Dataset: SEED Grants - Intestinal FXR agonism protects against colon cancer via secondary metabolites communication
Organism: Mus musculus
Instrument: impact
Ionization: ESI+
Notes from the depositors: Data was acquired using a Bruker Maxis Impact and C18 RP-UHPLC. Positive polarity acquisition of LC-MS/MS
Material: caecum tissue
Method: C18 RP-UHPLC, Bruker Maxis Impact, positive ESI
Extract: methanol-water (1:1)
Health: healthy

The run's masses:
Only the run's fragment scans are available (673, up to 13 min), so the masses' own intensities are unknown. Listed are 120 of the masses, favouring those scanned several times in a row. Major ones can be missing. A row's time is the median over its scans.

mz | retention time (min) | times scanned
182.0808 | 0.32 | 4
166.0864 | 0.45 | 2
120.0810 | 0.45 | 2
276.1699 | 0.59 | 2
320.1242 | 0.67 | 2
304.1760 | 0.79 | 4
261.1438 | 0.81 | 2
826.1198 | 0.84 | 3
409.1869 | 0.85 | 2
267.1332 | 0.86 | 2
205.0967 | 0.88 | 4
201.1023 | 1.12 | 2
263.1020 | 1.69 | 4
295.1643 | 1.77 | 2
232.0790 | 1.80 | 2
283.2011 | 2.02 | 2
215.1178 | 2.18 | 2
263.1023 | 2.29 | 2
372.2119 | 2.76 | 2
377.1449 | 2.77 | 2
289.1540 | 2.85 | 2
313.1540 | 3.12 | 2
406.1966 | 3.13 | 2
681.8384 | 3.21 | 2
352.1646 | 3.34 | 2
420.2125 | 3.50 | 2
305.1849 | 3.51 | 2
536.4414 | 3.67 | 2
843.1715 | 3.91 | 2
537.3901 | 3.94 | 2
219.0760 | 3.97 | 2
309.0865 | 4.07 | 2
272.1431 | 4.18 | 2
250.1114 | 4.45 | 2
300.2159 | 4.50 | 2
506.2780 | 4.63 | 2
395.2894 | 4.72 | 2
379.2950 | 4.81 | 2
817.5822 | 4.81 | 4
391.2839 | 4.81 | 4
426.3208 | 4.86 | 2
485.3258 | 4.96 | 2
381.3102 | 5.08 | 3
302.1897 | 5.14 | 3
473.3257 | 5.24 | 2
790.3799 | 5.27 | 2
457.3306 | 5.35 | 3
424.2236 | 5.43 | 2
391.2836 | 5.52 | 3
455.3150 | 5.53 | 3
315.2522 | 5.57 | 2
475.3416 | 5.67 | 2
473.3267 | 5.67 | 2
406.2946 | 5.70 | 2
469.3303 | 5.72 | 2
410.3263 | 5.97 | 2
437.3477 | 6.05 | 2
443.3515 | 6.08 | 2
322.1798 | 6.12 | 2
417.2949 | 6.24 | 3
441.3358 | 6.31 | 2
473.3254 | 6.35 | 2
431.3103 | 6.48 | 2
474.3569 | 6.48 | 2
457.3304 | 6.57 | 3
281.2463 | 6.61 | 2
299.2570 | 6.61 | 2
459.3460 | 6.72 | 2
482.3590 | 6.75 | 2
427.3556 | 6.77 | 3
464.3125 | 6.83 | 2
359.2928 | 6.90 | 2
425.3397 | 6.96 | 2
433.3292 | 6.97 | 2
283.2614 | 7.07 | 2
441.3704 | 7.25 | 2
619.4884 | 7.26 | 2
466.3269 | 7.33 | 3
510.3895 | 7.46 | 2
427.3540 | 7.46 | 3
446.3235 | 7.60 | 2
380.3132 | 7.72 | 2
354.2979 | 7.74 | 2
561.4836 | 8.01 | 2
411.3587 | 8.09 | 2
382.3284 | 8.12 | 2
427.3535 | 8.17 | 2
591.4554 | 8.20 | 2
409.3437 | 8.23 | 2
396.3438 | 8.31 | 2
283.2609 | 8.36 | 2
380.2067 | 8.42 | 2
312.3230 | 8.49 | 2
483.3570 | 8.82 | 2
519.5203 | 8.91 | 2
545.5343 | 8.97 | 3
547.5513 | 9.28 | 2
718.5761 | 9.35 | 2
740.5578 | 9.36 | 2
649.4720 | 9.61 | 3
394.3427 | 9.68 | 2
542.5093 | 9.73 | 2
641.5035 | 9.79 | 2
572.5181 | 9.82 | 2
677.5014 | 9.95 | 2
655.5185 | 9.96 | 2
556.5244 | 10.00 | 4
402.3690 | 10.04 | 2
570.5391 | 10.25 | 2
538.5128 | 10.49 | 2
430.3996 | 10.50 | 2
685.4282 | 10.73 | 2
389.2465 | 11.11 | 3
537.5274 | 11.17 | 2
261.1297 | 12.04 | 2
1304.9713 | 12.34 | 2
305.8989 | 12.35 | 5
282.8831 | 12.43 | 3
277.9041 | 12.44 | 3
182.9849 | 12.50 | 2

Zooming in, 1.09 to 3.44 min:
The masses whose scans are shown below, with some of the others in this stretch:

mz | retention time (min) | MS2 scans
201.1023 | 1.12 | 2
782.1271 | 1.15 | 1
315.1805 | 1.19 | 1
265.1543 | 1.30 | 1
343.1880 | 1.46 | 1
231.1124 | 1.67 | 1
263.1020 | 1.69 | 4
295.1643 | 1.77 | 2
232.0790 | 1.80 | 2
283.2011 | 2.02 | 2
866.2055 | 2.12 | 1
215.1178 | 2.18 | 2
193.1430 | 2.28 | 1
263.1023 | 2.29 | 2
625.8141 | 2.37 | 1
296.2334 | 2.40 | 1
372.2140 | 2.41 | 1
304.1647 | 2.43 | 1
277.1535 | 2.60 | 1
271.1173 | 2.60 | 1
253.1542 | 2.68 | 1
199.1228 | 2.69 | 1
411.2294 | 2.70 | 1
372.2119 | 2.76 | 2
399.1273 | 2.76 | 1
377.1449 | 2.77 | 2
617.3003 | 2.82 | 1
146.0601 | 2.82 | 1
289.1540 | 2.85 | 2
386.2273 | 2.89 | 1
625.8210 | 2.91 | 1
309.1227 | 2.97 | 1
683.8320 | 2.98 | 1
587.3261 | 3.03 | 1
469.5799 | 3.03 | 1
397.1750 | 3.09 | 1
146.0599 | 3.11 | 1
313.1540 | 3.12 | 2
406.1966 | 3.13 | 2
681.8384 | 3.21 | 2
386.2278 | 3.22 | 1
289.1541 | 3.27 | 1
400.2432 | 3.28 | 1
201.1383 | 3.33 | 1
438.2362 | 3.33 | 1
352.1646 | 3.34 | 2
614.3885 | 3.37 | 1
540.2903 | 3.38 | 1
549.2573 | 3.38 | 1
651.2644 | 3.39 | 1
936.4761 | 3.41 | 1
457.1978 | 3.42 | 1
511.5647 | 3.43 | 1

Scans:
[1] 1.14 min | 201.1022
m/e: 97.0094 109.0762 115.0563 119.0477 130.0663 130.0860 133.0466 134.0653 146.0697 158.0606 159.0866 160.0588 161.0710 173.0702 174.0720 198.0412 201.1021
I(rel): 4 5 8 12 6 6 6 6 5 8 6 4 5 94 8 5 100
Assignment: Tentative composition C12H13N2O+.
Assigned peaks:
- m/z 109.0762 C6H9N2+ (loss of C6H4O)
- m/z 119.0477 C8H7O+ (loss of C4H6N2)
- m/z 130.0663 C9H8N+ (loss of C3H5NO)
- m/z 158.0606 C10H8NO+ (loss of C2H5N)
- m/z 161.0710 C9H9N2O+ (loss of C3H4)
- m/z 173.0702 C10H9N2O+ (loss of C2H4)
- m/z 201.1021 C12H13N2O+ precursor

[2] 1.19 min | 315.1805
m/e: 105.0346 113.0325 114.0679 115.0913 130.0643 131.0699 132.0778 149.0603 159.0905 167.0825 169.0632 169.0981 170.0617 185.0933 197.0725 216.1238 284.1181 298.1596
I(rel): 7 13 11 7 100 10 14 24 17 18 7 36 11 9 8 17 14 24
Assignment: Tentative composition C17H23N4O2+.
Assigned peaks:
- m/z 105.0346 C7H5O+
- m/z 130.0643 C9H8N+
- m/z 132.0778 C4H10N3O2+
- m/z 149.0603 C9H9O2+
- m/z 159.0905 C10H11N2+
- m/z 167.0825 C8H11N2O2+
- m/z 169.0981 C8H13N2O2+

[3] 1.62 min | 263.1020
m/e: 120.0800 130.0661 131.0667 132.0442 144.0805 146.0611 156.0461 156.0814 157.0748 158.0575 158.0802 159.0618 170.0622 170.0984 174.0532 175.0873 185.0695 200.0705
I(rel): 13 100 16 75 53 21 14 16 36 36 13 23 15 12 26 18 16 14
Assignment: C13H15N2O4+; most likely C13H14N2O4 as [M+H]+. No structure assigned. A better scan would help confirm this.
Chance of each structure for C13H14N2O4 [M+H]+:
- CC(=O)N1C(C(=O)O)CC2(O)c3ccccc3NC12: 0.24
- not listed: 0.76
Assigned peaks:
- m/z 120.0800 C8H10N+
- m/z 130.0661 C9H8N+
- m/z 132.0442 C8H6NO+
- m/z 144.0805 C10H10N+
- m/z 146.0611 C9H8NO+
- m/z 156.0814 C11H10N+
- m/z 157.0748 C10H9N2+
- m/z 174.0532 C10H8NO2+ (loss of C3H7NO2)
- m/z 175.0873 C10H11N2O+ (loss of C3H4O3)
- m/z 185.0695 C11H9N2O+ (loss of C2H6O3)
- m/z 200.0705 C12H10NO2+ (loss of CH5NO2)

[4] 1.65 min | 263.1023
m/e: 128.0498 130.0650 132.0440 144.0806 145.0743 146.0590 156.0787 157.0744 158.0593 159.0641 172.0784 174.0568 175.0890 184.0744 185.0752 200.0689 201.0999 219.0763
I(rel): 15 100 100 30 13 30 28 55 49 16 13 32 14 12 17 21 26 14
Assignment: Tentative composition C13H15N2O4+. A better scan would help confirm this.
Chance of each structure for C13H14N2O4 [M+H]+:
- CC(=O)N1C(C(=O)O)CC2(O)c3ccccc3NC12: 0.21
- not listed: 0.79
Assigned peaks:
- m/z 128.0498 C9H6N+
- m/z 130.0650 C9H8N+
- m/z 132.0440 C8H6NO+
- m/z 144.0806 C10H10N+
- m/z 146.0590 C9H8NO+
- m/z 157.0744 C10H9N2+
- m/z 158.0593 C10H8NO+
- m/z 200.0689 C12H10NO2+ (loss of CH5NO2)
- m/z 219.0763 C11H11N2O3+ (loss of C2H4O)

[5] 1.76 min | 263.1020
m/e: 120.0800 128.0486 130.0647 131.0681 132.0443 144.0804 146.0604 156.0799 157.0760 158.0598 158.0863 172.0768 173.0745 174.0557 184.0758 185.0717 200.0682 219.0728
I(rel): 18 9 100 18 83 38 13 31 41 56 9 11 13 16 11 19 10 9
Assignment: C13H15N2O4+; most likely C13H14N2O4 as [M+H]+. No structure assigned. A better scan would help confirm this.
Chance of each structure for C13H14N2O4 [M+H]+:
- CC(=O)N1C(C(=O)O)CC2(O)c3ccccc3NC12: 0.24
- not listed: 0.76
Assigned peaks:
- m/z 120.0800 C8H10N+
- m/z 128.0486 C9H6N+
- m/z 130.0647 C9H8N+
- m/z 132.0443 C8H6NO+
- m/z 144.0804 C10H10N+
- m/z 146.0604 C9H8NO+
- m/z 156.0799 C11H10N+
- m/z 157.0760 C10H9N2+
- m/z 158.0598 C10H8NO+
- m/z 172.0768 C11H10NO+ (loss of C2H5NO3)
- m/z 174.0557 C10H8NO2+ (loss of C3H7NO2)
- m/z 184.0758 C12H10NO+ (loss of CH5NO3)
- m/z 185.0717 C11H9N2O+ (loss of C2H6O3)

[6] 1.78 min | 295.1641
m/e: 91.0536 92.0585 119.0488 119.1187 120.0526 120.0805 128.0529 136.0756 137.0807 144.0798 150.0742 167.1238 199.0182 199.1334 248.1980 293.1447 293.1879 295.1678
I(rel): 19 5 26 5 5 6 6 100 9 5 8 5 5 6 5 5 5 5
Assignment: [M+H]+ of C15H22N2O4; probably H-Tyr-Leu-OH, CC(C)CC(NC(=O)C(N)Cc1ccc(O)cc1)C(=O)O or a near isomer. Likely class: Carboxylic acids and derivatives.
Chance of each structure for C15H22N2O4 [M+H]+:
- H-Tyr-Leu-OH, CC(C)CC(NC(=O)C(N)Cc1ccc(O)cc1)C(=O)O: 0.38
- H-Tyr-Ile-OH, CCC(C)C(NC(=O)C(N)Cc1ccc(O)cc1)C(=O)O: 0.09
- not listed: 0.53
Assigned peaks:
- m/z 91.0536 C7H7+
- m/z 119.0488 C8H7O+
- m/z 119.1187 C5H15N2O+
- m/z 120.0805 C8H10N+
- m/z 136.0756 C8H10NO+
- m/z 144.0798 C10H10N+
- m/z 199.1334 C11H19O3+ (loss of C4H4N2O)
- m/z 295.1678 C15H23N2O4+ precursor

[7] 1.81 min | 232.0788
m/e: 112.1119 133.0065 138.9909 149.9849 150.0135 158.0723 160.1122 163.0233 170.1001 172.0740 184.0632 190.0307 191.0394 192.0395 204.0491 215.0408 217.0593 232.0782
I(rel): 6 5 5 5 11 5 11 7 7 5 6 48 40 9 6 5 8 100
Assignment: Ion formula C13H14NOS+; adduct and structure open. A better scan would help confirm this.
Assigned peaks:
- m/z 160.1122 C11H14N+ (loss of C2OS)
- m/z 172.0740 C11H10NO+ (loss of C2H4S)
- m/z 190.0307 C10H8NOS+ (loss of C3H6)
- m/z 204.0491 C11H10NOS+ (loss of C2H4)
- m/z 232.0782 C13H14NOS+ precursor

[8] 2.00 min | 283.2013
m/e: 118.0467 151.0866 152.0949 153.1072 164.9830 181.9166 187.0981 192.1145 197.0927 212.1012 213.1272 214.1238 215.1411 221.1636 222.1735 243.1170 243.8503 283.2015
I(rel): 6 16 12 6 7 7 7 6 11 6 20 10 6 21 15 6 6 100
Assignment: Formula candidates: C15H27N2O3+, score 0.19.

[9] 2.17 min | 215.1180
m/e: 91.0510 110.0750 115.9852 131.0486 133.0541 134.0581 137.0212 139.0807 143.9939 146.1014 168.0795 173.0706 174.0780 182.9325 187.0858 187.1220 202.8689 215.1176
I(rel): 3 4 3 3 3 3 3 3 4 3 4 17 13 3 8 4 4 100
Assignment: Tentative composition C13H15N2O+.
Assigned peaks:
- m/z 131.0486 C9H7O+ (loss of C4H8N2)
- m/z 168.0795 C12H10N+ (loss of CH5NO)
- m/z 173.0706 C10H9N2O+ (loss of C3H6)
- m/z 187.0858 C11H11N2O+ (loss of C2H4)
- m/z 187.1220 C12H15N2+ (loss of CO)
- m/z 215.1176 C13H15N2O+ precursor

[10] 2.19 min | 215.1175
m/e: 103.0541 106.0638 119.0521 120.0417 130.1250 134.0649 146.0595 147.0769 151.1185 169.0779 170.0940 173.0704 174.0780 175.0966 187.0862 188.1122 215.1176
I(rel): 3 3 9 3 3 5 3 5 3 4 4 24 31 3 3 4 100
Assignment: Ion formula C13H15N2O+; adduct and structure open.
Assigned peaks:
- m/z 103.0541 C8H7+
- m/z 106.0638 C7H8N+
- m/z 146.0595 C9H8NO+ (loss of C4H7N)
- m/z 173.0704 C10H9N2O+ (loss of C3H6)
- m/z 187.0862 C11H11N2O+ (loss of C2H4)
- m/z 215.1176 C13H15N2O+ precursor

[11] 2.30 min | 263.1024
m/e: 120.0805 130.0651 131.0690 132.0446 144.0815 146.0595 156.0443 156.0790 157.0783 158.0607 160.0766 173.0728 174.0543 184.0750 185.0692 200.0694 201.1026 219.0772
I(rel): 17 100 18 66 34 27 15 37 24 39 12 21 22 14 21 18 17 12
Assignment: Formula candidates: C13H15N2O4+, score 0.81. Top candidate: [M+H]+ of C13H14N2O4. Under C13H15N2O4+: assigned product ions: 219.0772 C11H11N2O3+, 201.1026 C12H13N2O+, 200.0694 C12H10NO2+, 185.0692 C11H9N2O+, 184.0750 C12H10NO+, 174.0543 C10H8NO2+, 160.0766 C10H10NO+, 158.0607 C10H8NO+, 156.0443 C10H6NO+, 146.0595 C9H8NO+, 144.0815 C10H10N+, 132.0446 C8H6NO+, 130.0651 C9H8N+, 120.0805 C8H10N+.

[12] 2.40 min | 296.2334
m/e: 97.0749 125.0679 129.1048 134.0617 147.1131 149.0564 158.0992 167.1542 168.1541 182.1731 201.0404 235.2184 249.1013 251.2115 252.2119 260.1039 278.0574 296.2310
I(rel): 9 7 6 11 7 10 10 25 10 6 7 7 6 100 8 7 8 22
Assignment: Losses from the precursor: CH3NO to 251.2115. Fragments with one fitting formula: 167.1542 C10H19N2+.

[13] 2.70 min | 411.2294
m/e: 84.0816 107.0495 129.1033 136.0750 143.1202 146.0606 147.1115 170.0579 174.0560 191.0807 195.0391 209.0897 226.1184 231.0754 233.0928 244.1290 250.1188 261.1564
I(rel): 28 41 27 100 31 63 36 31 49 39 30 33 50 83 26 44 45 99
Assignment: Fragments with one fitting formula: 147.1115 C6H15N2O2+, 129.1033 C6H13N2O+, 84.0816 C5H10N+. Possible markers: 84.0816 (lysine or pipecolate immonium).

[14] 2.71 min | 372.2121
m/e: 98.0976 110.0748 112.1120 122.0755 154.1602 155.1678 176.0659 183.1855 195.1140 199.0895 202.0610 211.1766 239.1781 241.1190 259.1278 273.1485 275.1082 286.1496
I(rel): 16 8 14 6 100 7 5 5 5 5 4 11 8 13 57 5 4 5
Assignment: Tentative composition C17H30N3O6+. This ion alone may not settle the call.
Assigned peaks:
- m/z 98.0976 C6H12N+
- m/z 112.1120 C7H14N+
- m/z 154.1602 C10H20N+
- m/z 176.0659 C5H10N3O4+
- m/z 183.1855 C11H23N2+
- m/z 195.1140 C10H15N2O2+
- m/z 202.0610 C10H8N3O2+
- m/z 241.1190 C11H17N2O4+
- m/z 259.1278 C11H19N2O5+

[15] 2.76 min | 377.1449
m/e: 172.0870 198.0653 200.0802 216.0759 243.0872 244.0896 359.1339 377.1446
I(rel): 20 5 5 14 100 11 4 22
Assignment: Riboflavin, C17H20N4O6, [M+H]+, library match (level 2). SMILES Cc1cc2nc3c(=O)[nH]c(=O)nc-3n(CC(O)C(O)C(O)CO)c2cc1C. (Organoheterocyclic compounds / Pteridines and derivatives).
Assigned peaks:
- m/z 172.0870 C10H10N3+
- m/z 198.0653 C11H8N3O+
- m/z 200.0802 C11H10N3O+
- m/z 359.1339 C17H19N4O5+ (loss of H2O)
- m/z 377.1446 C17H21N4O6+ precursor

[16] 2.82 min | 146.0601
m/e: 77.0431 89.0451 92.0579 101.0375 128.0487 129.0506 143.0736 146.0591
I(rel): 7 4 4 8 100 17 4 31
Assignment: Ion formula C9H8NO+; adduct and structure open. Likely class: Isoquinolines and derivatives. A better scan would help confirm this.
Assigned peaks:
- m/z 101.0375 C8H5+ (loss of CH3NO)
- m/z 128.0487 C9H6N+ (loss of H2O)
- m/z 146.0591 C9H8NO+ precursor

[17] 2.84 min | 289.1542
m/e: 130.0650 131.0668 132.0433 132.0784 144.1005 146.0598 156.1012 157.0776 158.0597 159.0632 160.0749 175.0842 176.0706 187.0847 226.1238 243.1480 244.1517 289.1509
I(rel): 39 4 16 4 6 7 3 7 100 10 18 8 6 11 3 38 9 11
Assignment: C16H21N2O3+; most likely C16H20N2O3 as [M+H]+. No structure assigned. Likely class: Carboxylic acids and derivatives.
Chance of each structure for C16H20N2O3 [M+H]+:
- CC(C)CC1NC(C(=O)O)CC12C(=O)Nc1ccccc12 (in silico): 0.18
- not listed: 0.82
Assigned peaks:
- m/z 130.0650 C9H8N+
- m/z 132.0433 C8H6NO+
- m/z 144.1005 C7H14NO2+
- m/z 146.0598 C9H8NO+
- m/z 158.0597 C10H8NO+
- m/z 160.0749 C10H10NO+
- m/z 176.0706 C10H10NO2+
- m/z 187.0847 C11H11N2O+
- m/z 243.1480 C15H19N2O+ (loss of CH2O2)
- m/z 289.1509 C16H21N2O3+ precursor

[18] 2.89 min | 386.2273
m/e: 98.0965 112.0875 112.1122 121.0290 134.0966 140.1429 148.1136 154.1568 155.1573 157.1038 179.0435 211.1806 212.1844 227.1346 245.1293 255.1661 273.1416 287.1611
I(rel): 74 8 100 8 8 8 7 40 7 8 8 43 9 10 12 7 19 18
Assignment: Tentative composition C18H32N3O6+. A better scan would help confirm this.
Assigned peaks:
- m/z 98.0965 C6H12N+
- m/z 112.0875 C5H10N3+
- m/z 112.1122 C7H14N+
- m/z 121.0290 C7H5O2+
- m/z 134.0966 C9H12N+
- m/z 140.1429 C9H18N+
- m/z 179.0435 C8H7N2O3+
- m/z 211.1806 C12H23N2O+
- m/z 273.1416 C12H21N2O5+
- m/z 287.1611 C13H23N2O5+ (loss of C5H9NO)

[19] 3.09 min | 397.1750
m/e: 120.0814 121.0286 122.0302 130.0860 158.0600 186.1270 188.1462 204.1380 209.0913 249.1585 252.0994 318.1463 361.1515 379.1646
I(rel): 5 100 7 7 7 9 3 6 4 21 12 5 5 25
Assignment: Tentative composition C22H25N2O5+.
Assigned peaks:
- m/z 120.0814 C8H10N+
- m/z 121.0286 C7H5O2+
- m/z 130.0860 C6H12NO2+
- m/z 158.0600 C10H8NO+
- m/z 186.1270 C13H16N+
- m/z 204.1380 C13H18NO+
- m/z 249.1585 C14H21N2O2+
- m/z 318.1463 C21H20NO2+ (loss of CH5NO3)
- m/z 361.1515 C22H21N2O3+ (loss of 2 H2O)
- m/z 379.1646 C22H23N2O4+ (loss of H2O)

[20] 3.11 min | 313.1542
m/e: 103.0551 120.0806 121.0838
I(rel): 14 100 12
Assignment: Phe-Phe, NC(Cc1ccccc1)C(=O)NC(Cc1ccccc1)C(=O)O or a close isomer (C18H20N2O3, [M+H]+). Likely class: Carboxylic acids and derivatives.
Assigned peaks:
- m/z 103.0551 C8H7+
- m/z 120.0806 C8H10N+

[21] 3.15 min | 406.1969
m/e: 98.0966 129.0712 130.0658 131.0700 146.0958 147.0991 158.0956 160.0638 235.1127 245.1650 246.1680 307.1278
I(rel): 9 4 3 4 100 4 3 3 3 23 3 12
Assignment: Tentative composition C20H28N3O6+.
Assigned peaks:
- m/z 98.0966 C6H12N+
- m/z 146.0958 C10H12N+
- m/z 245.1650 C15H21N2O+
- m/z 307.1278 C15H19N2O5+ (loss of C5H9NO)

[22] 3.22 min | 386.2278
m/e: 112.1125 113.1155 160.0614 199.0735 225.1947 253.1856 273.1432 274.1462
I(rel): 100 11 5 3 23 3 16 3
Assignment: Tentative composition C18H32N3O6+.
Assigned peaks:
- m/z 112.1125 C7H14N+
- m/z 160.0614 C6H10NO4+
- m/z 225.1947 C13H25N2O+
- m/z 273.1432 C12H21N2O5+

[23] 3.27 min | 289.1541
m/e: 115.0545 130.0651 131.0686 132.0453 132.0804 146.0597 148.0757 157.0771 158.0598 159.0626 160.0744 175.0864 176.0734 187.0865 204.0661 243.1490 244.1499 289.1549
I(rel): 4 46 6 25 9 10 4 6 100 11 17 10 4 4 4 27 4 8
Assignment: C16H21N2O3+; most likely C16H20N2O3 as [M+H]+. No structure assigned. Likely class: Carboxylic acids and derivatives.
Chance of each structure for C16H20N2O3 [M+H]+:
- CC(C)CC1NC(C(=O)O)CC12C(=O)Nc1ccccc12 (in silico): 0.18
- not listed: 0.82
Assigned peaks:
- m/z 115.0545 C9H7+
- m/z 130.0651 C9H8N+
- m/z 132.0453 C8H6NO+
- m/z 132.0804 C9H10N+
- m/z 146.0597 C9H8NO+
- m/z 148.0757 C9H10NO+
- m/z 157.0771 C10H9N2+
- m/z 158.0598 C10H8NO+
- m/z 160.0744 C10H10NO+
- m/z 175.0864 C10H11N2O+
- m/z 187.0865 C11H11N2O+
- m/z 243.1490 C15H19N2O+ (loss of CH2O2)
- m/z 289.1549 C16H21N2O3+ precursor

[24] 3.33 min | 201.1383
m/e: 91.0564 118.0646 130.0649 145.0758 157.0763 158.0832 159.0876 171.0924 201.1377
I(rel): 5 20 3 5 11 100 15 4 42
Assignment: C13H17N2+; most likely C13H16N2 as [M+H]+. No structure assigned. Likely class: Azoles.
Chance of each structure for C13H16N2 [M+H]+:
- 2-butyl-5-phenyl-1H-imidazole, CCCCc1ncc(-c2ccccc2)[nH]1: 0.46
- 2-(2-methylpropyl)-5-phenyl-1H-imidazole, CC(C)Cc1ncc(-c2ccccc2)[nH]1: 0.04
- 2-butan-2-yl-5-phenyl-1H-imidazole, CCC(C)c1ncc(-c2ccccc2)[nH]1: 0.03
- not listed: 0.47
Assigned peaks:
- m/z 118.0646 C8H8N+ (loss of C5H9N)
- m/z 145.0758 C9H9N2+ (loss of C4H8)
- m/z 157.0763 C10H9N2+ (loss of C3H8)
- m/z 201.1377 C13H17N2+ precursor

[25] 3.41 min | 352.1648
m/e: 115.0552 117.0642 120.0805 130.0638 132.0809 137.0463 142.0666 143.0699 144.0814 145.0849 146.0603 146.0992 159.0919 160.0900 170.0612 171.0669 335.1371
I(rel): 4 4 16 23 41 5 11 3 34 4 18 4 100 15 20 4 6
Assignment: [M+H]+ of C20H21N3O3. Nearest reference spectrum Trp-Phe, [nH]1cc(CC(N)C(=O)NC(Cc2ccccc2)C(=O)O)c2ccccc12; the fit is partial, so an isomer is as likely.
Assigned peaks:
- m/z 120.0805 C8H10N+
- m/z 130.0638 C9H8N+
- m/z 132.0809 C9H10N+
- m/z 144.0814 C10H10N+
- m/z 146.0603 C9H8NO+
- m/z 159.0919 C10H11N2+
- m/z 170.0612 C11H8NO+

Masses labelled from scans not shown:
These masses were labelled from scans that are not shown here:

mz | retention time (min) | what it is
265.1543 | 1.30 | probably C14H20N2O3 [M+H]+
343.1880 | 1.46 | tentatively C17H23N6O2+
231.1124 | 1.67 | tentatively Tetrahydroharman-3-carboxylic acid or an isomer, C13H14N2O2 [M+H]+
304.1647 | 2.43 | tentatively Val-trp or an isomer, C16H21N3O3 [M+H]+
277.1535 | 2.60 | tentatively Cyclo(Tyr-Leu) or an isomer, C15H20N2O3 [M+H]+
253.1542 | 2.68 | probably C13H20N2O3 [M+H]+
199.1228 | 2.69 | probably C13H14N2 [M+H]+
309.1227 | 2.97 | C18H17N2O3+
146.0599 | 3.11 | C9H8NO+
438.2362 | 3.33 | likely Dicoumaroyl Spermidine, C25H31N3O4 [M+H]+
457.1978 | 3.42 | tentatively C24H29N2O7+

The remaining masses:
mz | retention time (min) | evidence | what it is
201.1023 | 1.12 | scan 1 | tentatively C12H13N2O+
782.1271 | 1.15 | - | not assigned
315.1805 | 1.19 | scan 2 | tentatively C17H23N4O2+
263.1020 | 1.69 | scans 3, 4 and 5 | probably C13H14N2O4 [M+H]+
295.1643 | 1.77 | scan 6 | likely H-Tyr-Leu-OH or an isomer, C15H22N2O4 [M+H]+
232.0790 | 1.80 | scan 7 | probably C13H14NOS+
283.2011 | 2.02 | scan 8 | not assigned
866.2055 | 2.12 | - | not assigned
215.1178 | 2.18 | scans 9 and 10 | tentatively C13H15N2O+
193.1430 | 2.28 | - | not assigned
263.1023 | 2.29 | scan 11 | not assigned
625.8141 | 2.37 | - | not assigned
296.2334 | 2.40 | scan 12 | not assigned
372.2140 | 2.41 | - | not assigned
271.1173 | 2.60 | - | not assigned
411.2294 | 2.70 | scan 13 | not assigned
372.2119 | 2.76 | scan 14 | tentatively C17H30N3O6+
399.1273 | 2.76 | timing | probably [M+Na]+ of the molecule that gives 377.1449 (putatively Riboflavin)
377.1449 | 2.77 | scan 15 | putatively Riboflavin, C17H20N4O6 [M+H]+
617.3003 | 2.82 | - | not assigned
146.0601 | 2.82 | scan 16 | probably C9H8NO+
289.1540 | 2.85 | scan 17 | probably C16H20N2O3 [M+H]+
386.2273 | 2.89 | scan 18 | tentatively C18H32N3O6+
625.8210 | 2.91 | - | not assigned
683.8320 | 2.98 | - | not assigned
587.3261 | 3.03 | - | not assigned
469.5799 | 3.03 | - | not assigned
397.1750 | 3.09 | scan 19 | tentatively C22H25N2O5+
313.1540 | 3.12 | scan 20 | Phe-Phe or an isomer, C18H20N2O3 [M+H]+
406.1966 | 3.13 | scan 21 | tentatively C20H28N3O6+
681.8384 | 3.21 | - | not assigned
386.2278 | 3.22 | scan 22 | tentatively C18H32N3O6+
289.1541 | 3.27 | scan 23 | probably C16H20N2O3 [M+H]+
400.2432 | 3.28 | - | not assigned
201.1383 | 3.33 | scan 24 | probably C13H16N2 [M+H]+
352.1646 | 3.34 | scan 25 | tentatively Trp-Phe or an isomer, C20H21N3O3 [M+H]+
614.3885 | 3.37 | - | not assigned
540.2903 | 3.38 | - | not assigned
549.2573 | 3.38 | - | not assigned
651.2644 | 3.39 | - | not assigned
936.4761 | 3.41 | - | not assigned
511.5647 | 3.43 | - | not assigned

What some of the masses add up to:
- At 2.77 min, 2 masses probably come from one molecule, putatively Riboflavin (C17H20N4O6): 377.1449 [M+H]+ and 399.1273 [M+Na]+.